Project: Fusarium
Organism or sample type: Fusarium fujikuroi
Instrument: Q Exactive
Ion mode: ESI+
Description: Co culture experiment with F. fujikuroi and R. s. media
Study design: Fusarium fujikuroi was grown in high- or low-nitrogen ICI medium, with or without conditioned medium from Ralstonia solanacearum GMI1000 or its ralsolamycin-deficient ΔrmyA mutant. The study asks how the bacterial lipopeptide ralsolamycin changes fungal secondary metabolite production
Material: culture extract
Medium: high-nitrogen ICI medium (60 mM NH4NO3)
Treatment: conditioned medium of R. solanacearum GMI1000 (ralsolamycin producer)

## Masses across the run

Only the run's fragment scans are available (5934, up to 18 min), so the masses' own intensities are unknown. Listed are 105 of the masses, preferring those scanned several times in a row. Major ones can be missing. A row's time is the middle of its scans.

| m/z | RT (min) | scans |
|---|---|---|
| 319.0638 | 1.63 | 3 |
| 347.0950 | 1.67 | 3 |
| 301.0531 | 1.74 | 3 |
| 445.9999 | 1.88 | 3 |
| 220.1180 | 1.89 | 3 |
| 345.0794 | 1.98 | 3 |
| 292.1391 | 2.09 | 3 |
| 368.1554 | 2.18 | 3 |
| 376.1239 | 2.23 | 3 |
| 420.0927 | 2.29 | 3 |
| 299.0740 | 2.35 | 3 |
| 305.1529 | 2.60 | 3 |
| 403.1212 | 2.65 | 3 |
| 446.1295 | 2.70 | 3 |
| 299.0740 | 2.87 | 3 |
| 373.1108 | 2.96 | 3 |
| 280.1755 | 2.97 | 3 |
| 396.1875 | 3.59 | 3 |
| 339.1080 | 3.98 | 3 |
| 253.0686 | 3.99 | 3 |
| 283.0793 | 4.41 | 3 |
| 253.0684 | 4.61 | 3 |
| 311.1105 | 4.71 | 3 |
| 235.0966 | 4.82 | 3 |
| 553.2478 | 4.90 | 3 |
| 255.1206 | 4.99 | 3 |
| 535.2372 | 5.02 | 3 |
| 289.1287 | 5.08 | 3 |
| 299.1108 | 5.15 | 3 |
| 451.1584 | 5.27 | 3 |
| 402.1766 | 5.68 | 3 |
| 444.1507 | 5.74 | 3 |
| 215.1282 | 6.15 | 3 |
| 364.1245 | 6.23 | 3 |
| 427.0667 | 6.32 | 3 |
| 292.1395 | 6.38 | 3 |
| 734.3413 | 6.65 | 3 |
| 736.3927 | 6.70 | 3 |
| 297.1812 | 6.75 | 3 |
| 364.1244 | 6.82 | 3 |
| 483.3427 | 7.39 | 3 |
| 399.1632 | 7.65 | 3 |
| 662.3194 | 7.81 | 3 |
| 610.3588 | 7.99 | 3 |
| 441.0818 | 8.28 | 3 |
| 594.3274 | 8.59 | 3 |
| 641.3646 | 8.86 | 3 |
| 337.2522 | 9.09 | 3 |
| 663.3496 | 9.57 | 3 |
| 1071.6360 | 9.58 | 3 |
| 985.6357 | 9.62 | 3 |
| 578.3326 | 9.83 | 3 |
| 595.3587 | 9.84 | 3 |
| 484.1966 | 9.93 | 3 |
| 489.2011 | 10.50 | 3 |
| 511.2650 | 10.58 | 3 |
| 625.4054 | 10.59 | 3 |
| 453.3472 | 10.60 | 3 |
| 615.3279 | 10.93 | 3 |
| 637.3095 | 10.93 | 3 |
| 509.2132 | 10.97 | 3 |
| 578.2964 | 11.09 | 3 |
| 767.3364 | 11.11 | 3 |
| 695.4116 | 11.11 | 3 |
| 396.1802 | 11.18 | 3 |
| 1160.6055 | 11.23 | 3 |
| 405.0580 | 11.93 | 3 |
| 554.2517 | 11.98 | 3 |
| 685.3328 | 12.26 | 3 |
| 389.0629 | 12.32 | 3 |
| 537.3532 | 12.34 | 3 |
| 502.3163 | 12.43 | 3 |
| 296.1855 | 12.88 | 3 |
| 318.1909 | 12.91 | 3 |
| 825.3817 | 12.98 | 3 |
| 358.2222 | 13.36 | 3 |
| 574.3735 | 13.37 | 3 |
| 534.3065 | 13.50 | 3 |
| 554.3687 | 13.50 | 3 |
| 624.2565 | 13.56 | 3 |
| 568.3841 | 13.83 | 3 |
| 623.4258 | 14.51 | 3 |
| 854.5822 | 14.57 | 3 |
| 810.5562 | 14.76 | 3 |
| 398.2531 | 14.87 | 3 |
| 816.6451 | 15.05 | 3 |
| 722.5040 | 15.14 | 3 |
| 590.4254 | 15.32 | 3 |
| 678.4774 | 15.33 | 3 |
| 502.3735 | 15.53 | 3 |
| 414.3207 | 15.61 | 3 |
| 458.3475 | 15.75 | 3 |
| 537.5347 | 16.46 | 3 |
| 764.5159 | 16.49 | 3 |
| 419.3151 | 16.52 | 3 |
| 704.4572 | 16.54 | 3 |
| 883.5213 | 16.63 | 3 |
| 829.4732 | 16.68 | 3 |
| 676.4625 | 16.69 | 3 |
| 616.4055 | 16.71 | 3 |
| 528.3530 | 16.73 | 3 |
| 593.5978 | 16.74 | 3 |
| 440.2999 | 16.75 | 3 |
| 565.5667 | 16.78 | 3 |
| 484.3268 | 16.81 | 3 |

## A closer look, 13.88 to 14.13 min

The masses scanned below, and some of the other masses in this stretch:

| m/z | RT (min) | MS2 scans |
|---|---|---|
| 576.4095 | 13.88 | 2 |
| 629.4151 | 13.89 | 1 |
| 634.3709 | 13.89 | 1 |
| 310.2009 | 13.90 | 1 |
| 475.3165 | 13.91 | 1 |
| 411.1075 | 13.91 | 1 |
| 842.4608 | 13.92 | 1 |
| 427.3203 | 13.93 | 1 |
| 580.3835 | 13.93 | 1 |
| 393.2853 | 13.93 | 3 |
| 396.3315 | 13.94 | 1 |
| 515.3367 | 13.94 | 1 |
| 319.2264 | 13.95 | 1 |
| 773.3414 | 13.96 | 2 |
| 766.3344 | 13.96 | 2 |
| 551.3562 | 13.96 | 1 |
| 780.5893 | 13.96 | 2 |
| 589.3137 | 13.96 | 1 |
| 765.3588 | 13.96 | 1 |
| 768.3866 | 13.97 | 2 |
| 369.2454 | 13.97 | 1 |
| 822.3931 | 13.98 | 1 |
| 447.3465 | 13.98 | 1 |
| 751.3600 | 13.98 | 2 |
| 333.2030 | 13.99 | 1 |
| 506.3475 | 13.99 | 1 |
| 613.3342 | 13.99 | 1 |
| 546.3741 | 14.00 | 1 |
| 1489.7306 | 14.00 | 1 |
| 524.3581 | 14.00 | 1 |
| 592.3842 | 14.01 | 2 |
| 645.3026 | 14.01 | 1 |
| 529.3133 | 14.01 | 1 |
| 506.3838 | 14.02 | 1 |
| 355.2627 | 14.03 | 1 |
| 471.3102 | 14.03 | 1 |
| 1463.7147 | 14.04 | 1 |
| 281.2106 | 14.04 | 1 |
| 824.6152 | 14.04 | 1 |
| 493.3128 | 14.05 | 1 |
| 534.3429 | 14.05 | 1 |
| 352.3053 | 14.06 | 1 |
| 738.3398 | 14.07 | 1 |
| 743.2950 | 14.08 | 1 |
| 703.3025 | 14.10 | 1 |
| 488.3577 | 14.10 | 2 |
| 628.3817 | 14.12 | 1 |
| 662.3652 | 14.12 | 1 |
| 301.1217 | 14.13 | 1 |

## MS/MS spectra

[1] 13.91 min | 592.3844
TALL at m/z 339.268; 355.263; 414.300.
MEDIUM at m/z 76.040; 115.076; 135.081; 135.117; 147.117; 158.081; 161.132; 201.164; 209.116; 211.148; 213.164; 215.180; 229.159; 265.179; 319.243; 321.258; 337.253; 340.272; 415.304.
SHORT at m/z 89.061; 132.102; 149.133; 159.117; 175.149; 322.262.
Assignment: Likely formula C33H53NO8 ([M+H]+, ion C33H54NO8+). Confidence 0.94. Likely class: Steroids and steroid derivatives.
Assigned peaks: m/z 414.300 C26H40NO3+; m/z 355.263 C24H35O2+; m/z 339.268 C24H35O+; m/z 337.253 C24H33O+; m/z 321.258 C24H33+; m/z 319.243 C24H31+; m/z 229.159 C16H21O+; m/z 215.180 C16H23+; m/z 213.164 C16H21+; m/z 211.148 C16H19+; m/z 201.164 C15H21+; m/z 175.149 C13H19+; m/z 161.132 C12H17+; m/z 159.117 C12H15+; m/z 158.081 C7H12NO3+; m/z 149.133 C11H17+; m/z 147.117 C11H15+; m/z 135.117 C10H15+; m/z 135.081 C9H11O+; m/z 132.102 C6H14NO2+; m/z 115.076 C6H11O2+; m/z 76.040 C2H6NO2+

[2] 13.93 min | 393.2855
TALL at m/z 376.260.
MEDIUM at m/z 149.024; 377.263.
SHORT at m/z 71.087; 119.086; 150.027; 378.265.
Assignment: Ion formula probably C21H37N4O3+. Confidence 0.64.
Assigned peaks: m/z 376.260 C21H34N3O3+; m/z 149.024 C8H5O3+
Candidates for C21H33N3O3 [M+NH4]+, with the chance of each: 0.25 CC(C)(C)C(=O)Nc1cc(NC(=O)C(C)(C)C)cc(NC(=O)C(C)(C)C)c1; 0.75 none of these

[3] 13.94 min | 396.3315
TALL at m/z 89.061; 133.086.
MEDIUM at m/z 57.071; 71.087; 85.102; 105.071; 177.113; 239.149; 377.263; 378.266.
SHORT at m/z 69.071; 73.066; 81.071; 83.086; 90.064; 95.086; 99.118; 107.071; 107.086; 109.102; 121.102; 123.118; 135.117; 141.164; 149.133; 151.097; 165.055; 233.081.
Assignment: Likely formula C20H42O6 ([M+NH4]+, ion C20H46NO6+). Confidence 0.99. Likely class: Organooxygen compounds.
Assigned peaks: m/z 239.149 C10H23O6+; m/z 177.113 C8H17O4+; m/z 151.097 C6H15O4+; m/z 133.086 C6H13O3+; m/z 105.071 C8H9+; m/z 95.086 C7H11+; m/z 89.061 C4H9O2+; m/z 85.102 C6H13+; m/z 83.086 C6H11+; m/z 73.066 C4H9O+; m/z 71.087 C5H11+; m/z 57.071 C4H9+
Candidates for C20H42O6 [M+NH4]+, with the chance of each: 0.28 2-[2-[2-[2-(2-decoxyethoxy)ethoxy]ethoxy]ethoxy]ethanol, CCCCCCCCCCOCCOCCOCCOCCOCCO; 0.04 CCCCCCC(C)CCOCCOCCOCCOCCOCCO; 0.04 CCCCCCCC(C)COCCOCCOCCOCCOCCO; 0.64 none of these

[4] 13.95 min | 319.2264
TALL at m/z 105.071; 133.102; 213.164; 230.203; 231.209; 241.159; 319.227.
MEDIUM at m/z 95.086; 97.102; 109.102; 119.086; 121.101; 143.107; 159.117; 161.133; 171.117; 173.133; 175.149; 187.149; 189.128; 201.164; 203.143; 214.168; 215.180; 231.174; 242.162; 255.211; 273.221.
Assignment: The ion is C20H31O3+. Confidence 1.00.
Assigned peaks: m/z 319.227 precursor; m/z 273.221 C19H29O+; m/z 255.211 C19H27+; m/z 241.159 C17H21O+; m/z 230.203 C17H26+•; m/z 215.180 C16H23+; m/z 213.164 C16H21+; m/z 203.143 C14H19O+; m/z 201.164 C15H21+; m/z 189.128 C13H17O+; m/z 187.149 C14H19+; m/z 175.149 C13H19+; m/z 173.133 C13H17+; m/z 171.117 C13H15+; m/z 161.133 C12H17+; m/z 159.117 C12H15+; m/z 143.107 C8H15O2+; m/z 133.102 C10H13+; m/z 121.101 C9H13+; m/z 119.086 C9H11+; m/z 109.102 C8H13+; m/z 105.071 C8H9+; m/z 97.102 C7H13+; m/z 95.086 C7H11+

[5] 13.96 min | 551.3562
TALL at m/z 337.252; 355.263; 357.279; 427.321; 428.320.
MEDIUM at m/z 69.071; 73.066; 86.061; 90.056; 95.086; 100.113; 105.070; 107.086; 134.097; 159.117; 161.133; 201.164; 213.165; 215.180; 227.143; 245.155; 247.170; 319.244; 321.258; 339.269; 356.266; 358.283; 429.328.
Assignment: Ion formula probably C31H51O8+. Confidence 0.60.
Assigned peaks: m/z 427.321 C28H43O3+; m/z 357.279 C24H37O2+; m/z 355.263 C24H35O2+; m/z 339.269 C24H35O+; m/z 247.170 C16H23O2+; m/z 245.155 C16H21O2+; m/z 227.143 C16H19O+; m/z 215.180 C16H23+; m/z 213.165 C16H21+; m/z 201.164 C15H21+; m/z 161.133 C12H17+; m/z 159.117 C12H15+; m/z 107.086 C8H11+; m/z 105.070 C8H9+; m/z 95.086 C7H11+; m/z 73.066 C4H9O+; m/z 69.071 C5H9+

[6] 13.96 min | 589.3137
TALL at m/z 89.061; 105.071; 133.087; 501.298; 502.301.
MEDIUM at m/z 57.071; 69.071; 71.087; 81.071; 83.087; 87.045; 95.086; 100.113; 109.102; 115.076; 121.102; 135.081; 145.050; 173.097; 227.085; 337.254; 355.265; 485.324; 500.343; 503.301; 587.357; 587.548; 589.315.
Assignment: Ion formula probably C31H50KO8+. This ion alone may not settle the call. Confidence 0.66.
Assigned peaks: m/z 589.315 precursor; m/z 501.298 C28H46KO5+; m/z 355.265 C24H35O2+; m/z 337.254 C24H33O+; m/z 227.085 C13H16KO+; m/z 173.097 C12H13O+; m/z 145.050 C6H9O4+; m/z 135.081 C9H11O+; m/z 121.102 C9H13+; m/z 115.076 C6H11O2+; m/z 109.102 C8H13+; m/z 105.071 C8H9+; m/z 95.086 C7H11+; m/z 87.045 C4H7O2+; m/z 83.087 C6H11+; m/z 81.071 C6H9+; m/z 71.087 C5H11+; m/z 69.071 C5H9+

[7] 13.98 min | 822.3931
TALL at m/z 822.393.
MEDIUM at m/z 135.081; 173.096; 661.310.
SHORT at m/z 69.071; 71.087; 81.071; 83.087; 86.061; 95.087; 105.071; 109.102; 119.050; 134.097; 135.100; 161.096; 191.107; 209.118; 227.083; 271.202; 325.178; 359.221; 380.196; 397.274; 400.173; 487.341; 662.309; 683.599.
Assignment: By mass alone: 135.081 C9H11O+, 134.097 C9H12N+, 105.071 C8H9+, 86.061 C4H8NO+, 81.071 C6H9+, 69.071 C5H9+.

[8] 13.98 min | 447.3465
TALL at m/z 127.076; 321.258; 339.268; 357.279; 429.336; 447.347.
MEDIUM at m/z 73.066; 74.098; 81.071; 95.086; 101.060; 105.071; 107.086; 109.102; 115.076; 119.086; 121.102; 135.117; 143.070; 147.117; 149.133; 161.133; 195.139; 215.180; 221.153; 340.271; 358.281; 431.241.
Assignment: The ion is C28H47O4+. Confidence 1.00.
Assigned peaks: m/z 447.347 precursor; m/z 429.336 C28H45O3+; m/z 357.279 C24H37O2+; m/z 215.180 C16H23+; m/z 195.139 C12H19O2+; m/z 161.133 C12H17+; m/z 149.133 C11H17+; m/z 147.117 C11H15+; m/z 135.117 C10H15+; m/z 127.076 C7H11O2+; m/z 121.102 C9H13+; m/z 119.086 C9H11+; m/z 115.076 C6H11O2+; m/z 109.102 C8H13+; m/z 107.086 C8H11+; m/z 105.071 C8H9+; m/z 101.060 C5H9O2+; m/z 95.086 C7H11+; m/z 81.071 C6H9+; m/z 73.066 C4H9O+

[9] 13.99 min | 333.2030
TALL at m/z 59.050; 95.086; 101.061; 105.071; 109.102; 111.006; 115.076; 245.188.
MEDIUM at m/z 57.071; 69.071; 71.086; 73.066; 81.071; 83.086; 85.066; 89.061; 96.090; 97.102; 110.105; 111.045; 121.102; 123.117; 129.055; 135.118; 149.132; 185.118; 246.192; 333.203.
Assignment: Likely formula C18H30O4 ([M+Na]+, ion C18H30NaO4+). Confidence 0.93.
Assigned peaks: m/z 333.203 precursor; m/z 245.188 C15H26NaO+; m/z 185.118 C10H17O3+; m/z 149.132 C11H17+; m/z 135.118 C10H15+; m/z 129.055 C6H9O3+; m/z 123.117 C9H15+; m/z 121.102 C9H13+; m/z 115.076 C6H11O2+; m/z 111.045 C6H7O2+; m/z 111.006 C3H4NaO3+; m/z 109.102 C8H13+; m/z 105.071 C8H9+; m/z 101.061 C5H9O2+; m/z 97.102 C7H13+; m/z 95.086 C7H11+; m/z 85.066 C5H9O+; m/z 83.086 C6H11+; m/z 81.071 C6H9+; m/z 73.066 C4H9O+; m/z 71.086 C5H11+; m/z 69.071 C5H9+; m/z 59.050 C3H7O+; m/z 57.071 C4H9+

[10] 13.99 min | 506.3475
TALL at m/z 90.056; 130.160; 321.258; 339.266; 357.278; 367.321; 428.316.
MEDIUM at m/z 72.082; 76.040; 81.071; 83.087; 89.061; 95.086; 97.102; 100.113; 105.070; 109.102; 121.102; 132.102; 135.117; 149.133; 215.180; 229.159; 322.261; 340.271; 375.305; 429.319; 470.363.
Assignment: Likely formula C29H47NO6 ([M+H]+, ion C29H48NO6+). Confidence 0.95.
Assigned peaks: m/z 428.316 C27H42NO3+; m/z 375.305 C28H39+; m/z 367.321 C23H43O3+; m/z 229.159 C16H21O+; m/z 215.180 C16H23+; m/z 149.133 C11H17+; m/z 135.117 C10H15+; m/z 132.102 C6H14NO2+; m/z 130.160 C8H20N+; m/z 121.102 C9H13+; m/z 109.102 C8H13+; m/z 105.070 C8H9+; m/z 100.113 C6H14N+; m/z 97.102 C7H13+; m/z 95.086 C7H11+; m/z 90.056 C3H8NO2+; m/z 83.087 C6H11+; m/z 81.071 C6H9+; m/z 76.040 C2H6NO2+; m/z 72.082 C4H10N+

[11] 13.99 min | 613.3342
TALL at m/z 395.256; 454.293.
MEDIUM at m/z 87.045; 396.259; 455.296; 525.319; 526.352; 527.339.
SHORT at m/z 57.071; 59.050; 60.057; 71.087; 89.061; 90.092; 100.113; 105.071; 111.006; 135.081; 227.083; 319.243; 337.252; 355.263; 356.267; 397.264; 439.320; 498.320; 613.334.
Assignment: Ion formula probably C33H50NaO9+. This ion alone may not settle the call. Confidence 0.75.
Assigned peaks: m/z 613.334 precursor; m/z 527.339 C32H47O6+; m/z 525.319 C30H46NaO6+; m/z 439.320 C27H44NaO3+; m/z 395.256 C24H36NaO3+; m/z 105.071 C8H9+; m/z 87.045 C4H7O2+

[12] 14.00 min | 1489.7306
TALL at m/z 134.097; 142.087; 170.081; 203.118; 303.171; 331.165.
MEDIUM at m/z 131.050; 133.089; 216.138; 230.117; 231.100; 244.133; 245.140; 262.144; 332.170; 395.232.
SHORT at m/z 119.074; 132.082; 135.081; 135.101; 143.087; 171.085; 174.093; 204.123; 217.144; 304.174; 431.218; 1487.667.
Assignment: By mass alone: 142.087 C7H12NO2+, 135.081 C9H11O+, 134.097 C9H12N+.

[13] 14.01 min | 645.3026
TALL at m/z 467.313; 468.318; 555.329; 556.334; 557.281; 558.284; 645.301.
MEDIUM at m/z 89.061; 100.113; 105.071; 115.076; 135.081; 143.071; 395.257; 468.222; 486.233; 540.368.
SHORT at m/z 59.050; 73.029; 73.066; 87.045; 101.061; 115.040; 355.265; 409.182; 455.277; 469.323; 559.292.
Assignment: By mass alone: 135.081 C9H11O+, 115.076 C6H11O2+, 105.071 C8H9+, 100.113 C6H14N+.

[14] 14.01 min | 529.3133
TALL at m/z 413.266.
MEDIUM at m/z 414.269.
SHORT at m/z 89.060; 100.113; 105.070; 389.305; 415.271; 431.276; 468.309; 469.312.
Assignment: Likely formula C29H46O7 ([M+Na]+, ion C29H46NaO7+). Confidence 0.94.
Assigned peaks: m/z 413.266 C24H38NaO4+

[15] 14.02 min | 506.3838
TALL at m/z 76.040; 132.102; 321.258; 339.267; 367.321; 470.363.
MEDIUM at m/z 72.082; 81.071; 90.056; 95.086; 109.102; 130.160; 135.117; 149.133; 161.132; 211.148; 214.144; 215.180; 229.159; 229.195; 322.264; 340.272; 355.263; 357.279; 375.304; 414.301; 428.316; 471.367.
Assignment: Likely formula C30H51NO5 ([M+H]+, ion C30H52NO5+). Confidence 0.99. Likely class: Steroids and steroid derivatives.
Assigned peaks: m/z 470.363 C30H48NO3+; m/z 428.316 C27H42NO3+; m/z 375.304 C28H39+; m/z 367.321 C23H43O3+; m/z 357.279 C24H37O2+; m/z 229.159 C16H21O+; m/z 215.180 C16H23+; m/z 214.144 C11H20NO3+; m/z 211.148 C16H19+; m/z 161.132 C12H17+; m/z 149.133 C11H17+; m/z 135.117 C10H15+; m/z 132.102 C6H14NO2+; m/z 130.160 C8H20N+; m/z 109.102 C8H13+; m/z 95.086 C7H11+; m/z 90.056 C3H8NO2+; m/z 81.071 C6H9+; m/z 76.040 C2H6NO2+; m/z 72.082 C4H10N+

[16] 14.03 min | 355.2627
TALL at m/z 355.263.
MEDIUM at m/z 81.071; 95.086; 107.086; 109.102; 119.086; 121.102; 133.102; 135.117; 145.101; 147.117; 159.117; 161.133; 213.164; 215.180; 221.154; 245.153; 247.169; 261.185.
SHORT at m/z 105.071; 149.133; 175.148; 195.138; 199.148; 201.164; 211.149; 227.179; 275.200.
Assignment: Level 3: related to the [M+H-2H2O]+ ion of ChenoDeoxyCholic acid, CC(CCC(=O)O)C1CCC2C3C(O)CC4CC(O)CCC4(C)C3CCC12C, with -H2 (-2.0157 Da). Ion formula C24H35O2+. The link is tentative.
Assigned peaks: m/z 355.263 precursor; m/z 261.185 C17H25O2+; m/z 247.169 C16H23O2+; m/z 245.153 C16H21O2+; m/z 221.154 C14H21O2+; m/z 215.180 C16H23+; m/z 213.164 C16H21+; m/z 201.164 C15H21+; m/z 199.148 C15H19+; m/z 195.138 C12H19O2+; m/z 175.148 C13H19+; m/z 161.133 C12H17+; m/z 159.117 C12H15+; m/z 149.133 C11H17+; m/z 147.117 C11H15+; m/z 145.101 C11H13+; m/z 135.117 C10H15+; m/z 133.102 C10H13+; m/z 121.102 C9H13+; m/z 119.086 C9H11+; m/z 109.102 C8H13+; m/z 107.086 C8H11+; m/z 105.071 C8H9+; m/z 95.086 C7H11+; m/z 81.071 C6H9+

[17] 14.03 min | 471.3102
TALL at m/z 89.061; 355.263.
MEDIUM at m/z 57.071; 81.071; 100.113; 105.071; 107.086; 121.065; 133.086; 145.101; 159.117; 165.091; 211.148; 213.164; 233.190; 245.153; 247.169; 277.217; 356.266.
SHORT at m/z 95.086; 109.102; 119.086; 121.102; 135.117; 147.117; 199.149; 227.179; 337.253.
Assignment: Ion formula probably C29H43O5+. Possibly formed in the source. Confidence 0.79.
Assigned peaks: m/z 355.263 C24H35O2+; m/z 337.253 C24H33O+; m/z 277.217 C18H29O2+; m/z 247.169 C16H23O2+; m/z 245.153 C16H21O2+; m/z 233.190 C16H25O+; m/z 227.179 C17H23+; m/z 213.164 C16H21+; m/z 211.148 C16H19+; m/z 199.149 C15H19+; m/z 165.091 C10H13O2+; m/z 159.117 C12H15+; m/z 147.117 C11H15+; m/z 145.101 C11H13+; m/z 135.117 C10H15+; m/z 121.102 C9H13+; m/z 121.065 C8H9O+; m/z 119.086 C9H11+; m/z 109.102 C8H13+; m/z 107.086 C8H11+; m/z 105.071 C8H9+; m/z 95.086 C7H11+; m/z 81.071 C6H9+; m/z 57.071 C4H9+

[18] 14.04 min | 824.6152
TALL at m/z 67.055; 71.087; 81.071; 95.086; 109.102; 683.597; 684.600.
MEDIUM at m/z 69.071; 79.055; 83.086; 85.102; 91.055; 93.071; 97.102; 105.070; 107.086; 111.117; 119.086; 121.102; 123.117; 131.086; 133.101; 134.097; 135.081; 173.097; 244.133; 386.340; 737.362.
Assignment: The ion is C47H87NO8P+. Confidence 0.99.
Assigned peaks: m/z 683.597 C45H79O4+; m/z 244.133 C15H18NO2+; m/z 173.097 C12H13O+; m/z 135.081 C9H11O+; m/z 134.097 C9H12N+; m/z 133.101 C10H13+; m/z 131.086 C10H11+; m/z 123.117 C9H15+; m/z 121.102 C9H13+; m/z 119.086 C9H11+; m/z 111.117 C8H15+; m/z 109.102 C8H13+; m/z 107.086 C8H11+; m/z 105.070 C8H9+; m/z 97.102 C7H13+; m/z 95.086 C7H11+; m/z 93.071 C7H9+; m/z 91.055 C7H7+; m/z 85.102 C6H13+; m/z 83.086 C6H11+; m/z 81.071 C6H9+; m/z 79.055 C6H7+; m/z 71.087 C5H11+; m/z 69.071 C5H9+; m/z 67.055 C5H7+

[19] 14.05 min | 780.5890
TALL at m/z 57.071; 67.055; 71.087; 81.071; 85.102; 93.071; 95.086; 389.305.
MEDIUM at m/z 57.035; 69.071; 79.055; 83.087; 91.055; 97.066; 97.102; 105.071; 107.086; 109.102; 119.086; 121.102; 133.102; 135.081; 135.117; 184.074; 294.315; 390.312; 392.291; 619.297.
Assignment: The ion is C45H83NO7P+. Confidence 0.96.
Assigned peaks: m/z 389.305 C25H41O3+; m/z 294.315 C20H40N+; m/z 184.074 C5H15NO4P+; m/z 135.117 C10H15+; m/z 135.081 C9H11O+; m/z 133.102 C10H13+; m/z 121.102 C9H13+; m/z 119.086 C9H11+; m/z 109.102 C8H13+; m/z 107.086 C8H11+; m/z 105.071 C8H9+; m/z 97.102 C7H13+; m/z 97.066 C6H9O+; m/z 95.086 C7H11+; m/z 93.071 C7H9+; m/z 91.055 C7H7+; m/z 85.102 C6H13+; m/z 83.087 C6H11+; m/z 81.071 C6H9+; m/z 79.055 C6H7+; m/z 71.087 C5H11+; m/z 69.071 C5H9+; m/z 67.055 C5H7+; m/z 57.071 C4H9+; m/z 57.035 C3H5O+

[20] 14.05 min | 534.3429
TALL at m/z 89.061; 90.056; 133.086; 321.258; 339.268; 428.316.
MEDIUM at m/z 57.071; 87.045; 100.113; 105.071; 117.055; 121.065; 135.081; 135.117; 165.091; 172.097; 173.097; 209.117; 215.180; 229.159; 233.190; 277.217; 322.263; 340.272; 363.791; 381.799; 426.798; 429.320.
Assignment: Likely formula C30H47NO7 ([M+H]+, ion C30H48NO7+). Confidence 0.72.
Assigned peaks: m/z 428.316 C27H42NO3+; m/z 339.268 C24H35O+; m/z 321.258 C24H33+; m/z 277.217 C18H29O2+; m/z 233.190 C16H25O+; m/z 229.159 C16H21O+; m/z 215.180 C16H23+; m/z 209.117 C12H17O3+; m/z 173.097 C12H13O+; m/z 172.097 C8H14NO3+; m/z 165.091 C10H13O2+; m/z 135.117 C10H15+; m/z 135.081 C9H11O+; m/z 121.065 C8H9O+; m/z 117.055 C5H9O3+; m/z 105.071 C8H9+; m/z 100.113 C6H14N+; m/z 90.056 C3H8NO2+; m/z 87.045 C4H7O2+; m/z 57.071 C4H9+

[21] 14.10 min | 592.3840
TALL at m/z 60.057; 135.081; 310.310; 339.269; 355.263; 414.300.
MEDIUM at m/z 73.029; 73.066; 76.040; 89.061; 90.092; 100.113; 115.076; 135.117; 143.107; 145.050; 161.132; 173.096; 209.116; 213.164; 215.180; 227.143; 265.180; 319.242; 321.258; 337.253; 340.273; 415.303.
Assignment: Likely formula C33H53NO8 ([M+H]+, ion C33H54NO8+). Confidence 0.91.
Assigned peaks: m/z 414.300 C26H40NO3+; m/z 355.263 C24H35O2+; m/z 339.269 C24H35O+; m/z 337.253 C24H33O+; m/z 321.258 C24H33+; m/z 319.242 C24H31+; m/z 310.310 C20H40NO+; m/z 227.143 C16H19O+; m/z 215.180 C16H23+; m/z 213.164 C16H21+; m/z 173.096 C12H13O+; m/z 161.132 C12H17+; m/z 145.050 C6H9O4+; m/z 143.107 C8H15O2+; m/z 135.117 C10H15+; m/z 135.081 C9H11O+; m/z 115.076 C6H11O2+; m/z 100.113 C6H14N+; m/z 90.092 C4H12NO+; m/z 76.040 C2H6NO2+; m/z 73.066 C4H9O+; m/z 73.029 C3H5O2+

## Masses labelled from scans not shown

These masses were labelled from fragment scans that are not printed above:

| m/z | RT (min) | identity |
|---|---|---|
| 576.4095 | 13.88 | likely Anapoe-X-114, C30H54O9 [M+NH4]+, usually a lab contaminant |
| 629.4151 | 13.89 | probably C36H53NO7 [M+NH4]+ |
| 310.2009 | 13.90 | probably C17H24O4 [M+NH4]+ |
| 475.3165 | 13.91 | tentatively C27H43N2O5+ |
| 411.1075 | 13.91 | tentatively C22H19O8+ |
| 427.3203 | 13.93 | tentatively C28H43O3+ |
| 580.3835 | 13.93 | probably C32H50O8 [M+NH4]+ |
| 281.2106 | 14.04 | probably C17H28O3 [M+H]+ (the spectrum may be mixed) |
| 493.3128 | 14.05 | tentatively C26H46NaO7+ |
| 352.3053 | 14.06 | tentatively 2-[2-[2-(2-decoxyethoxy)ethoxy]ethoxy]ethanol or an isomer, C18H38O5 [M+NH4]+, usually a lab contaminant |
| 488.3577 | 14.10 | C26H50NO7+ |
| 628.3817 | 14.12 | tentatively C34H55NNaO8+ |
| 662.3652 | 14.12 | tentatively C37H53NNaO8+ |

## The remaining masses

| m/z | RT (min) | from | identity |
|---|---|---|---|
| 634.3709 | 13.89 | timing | probably [M+Na]+ of the molecule that gives 629.4151 (C36H53NO7) |
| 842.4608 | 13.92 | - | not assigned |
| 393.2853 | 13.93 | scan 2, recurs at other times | tentatively C21H37N4O3+ (perhaps background, or a peak's tail) |
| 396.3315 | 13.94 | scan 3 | probably C20H42O6 [M+NH4]+ |
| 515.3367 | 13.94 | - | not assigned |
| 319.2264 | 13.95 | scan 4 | C20H31O3+ |
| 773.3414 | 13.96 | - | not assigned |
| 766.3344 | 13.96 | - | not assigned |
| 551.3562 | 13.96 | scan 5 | tentatively C31H51O8+ |
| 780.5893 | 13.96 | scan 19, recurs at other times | C45H83NO7P+ (perhaps background, or a peak's tail) |
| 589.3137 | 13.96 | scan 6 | tentatively C31H50KO8+ |
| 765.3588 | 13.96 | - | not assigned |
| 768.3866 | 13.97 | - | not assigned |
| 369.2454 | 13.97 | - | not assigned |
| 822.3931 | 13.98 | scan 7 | not assigned |
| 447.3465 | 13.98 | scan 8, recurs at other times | C28H47O4+ (perhaps background, or a peak's tail) |
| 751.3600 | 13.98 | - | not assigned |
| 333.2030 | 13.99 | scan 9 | probably C18H30O4 [M+Na]+ |
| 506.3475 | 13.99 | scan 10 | probably C29H47NO6 [M+H]+ |
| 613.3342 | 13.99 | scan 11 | tentatively C33H50NaO9+ |
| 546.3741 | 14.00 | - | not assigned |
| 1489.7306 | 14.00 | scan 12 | not assigned |
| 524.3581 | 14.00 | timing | probably [M+NH4]+ of the molecule that gives 529.3133 (C29H46O7) |
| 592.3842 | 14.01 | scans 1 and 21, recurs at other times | probably C33H53NO8 [M+H]+ (perhaps background, or a peak's tail) |
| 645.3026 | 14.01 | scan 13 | not assigned |
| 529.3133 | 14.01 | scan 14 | probably C29H46O7 [M+Na]+ |
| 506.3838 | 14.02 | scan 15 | probably C30H51NO5 [M+H]+ |
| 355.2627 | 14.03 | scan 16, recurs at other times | C24H35O2+ (perhaps background, or a peak's tail) |
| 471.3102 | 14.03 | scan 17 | tentatively C29H43O5+ |
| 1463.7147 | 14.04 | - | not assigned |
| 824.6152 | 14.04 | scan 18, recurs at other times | C47H87NO8P+ (perhaps background, or a peak's tail) |
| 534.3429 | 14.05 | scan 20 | probably C30H47NO7 [M+H]+ |
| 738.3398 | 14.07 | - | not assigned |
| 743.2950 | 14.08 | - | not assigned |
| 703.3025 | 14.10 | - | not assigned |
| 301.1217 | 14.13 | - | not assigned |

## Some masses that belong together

- At 13.89 min, 2 masses probably come from one molecule, C36H53NO7: 629.4151 [M+NH4]+ and 634.3709 [M+Na]+.
- At 14.01 min, 2 masses probably come from one molecule, C29H46O7: 529.3133 [M+Na]+ and 524.3581 [M+NH4]+.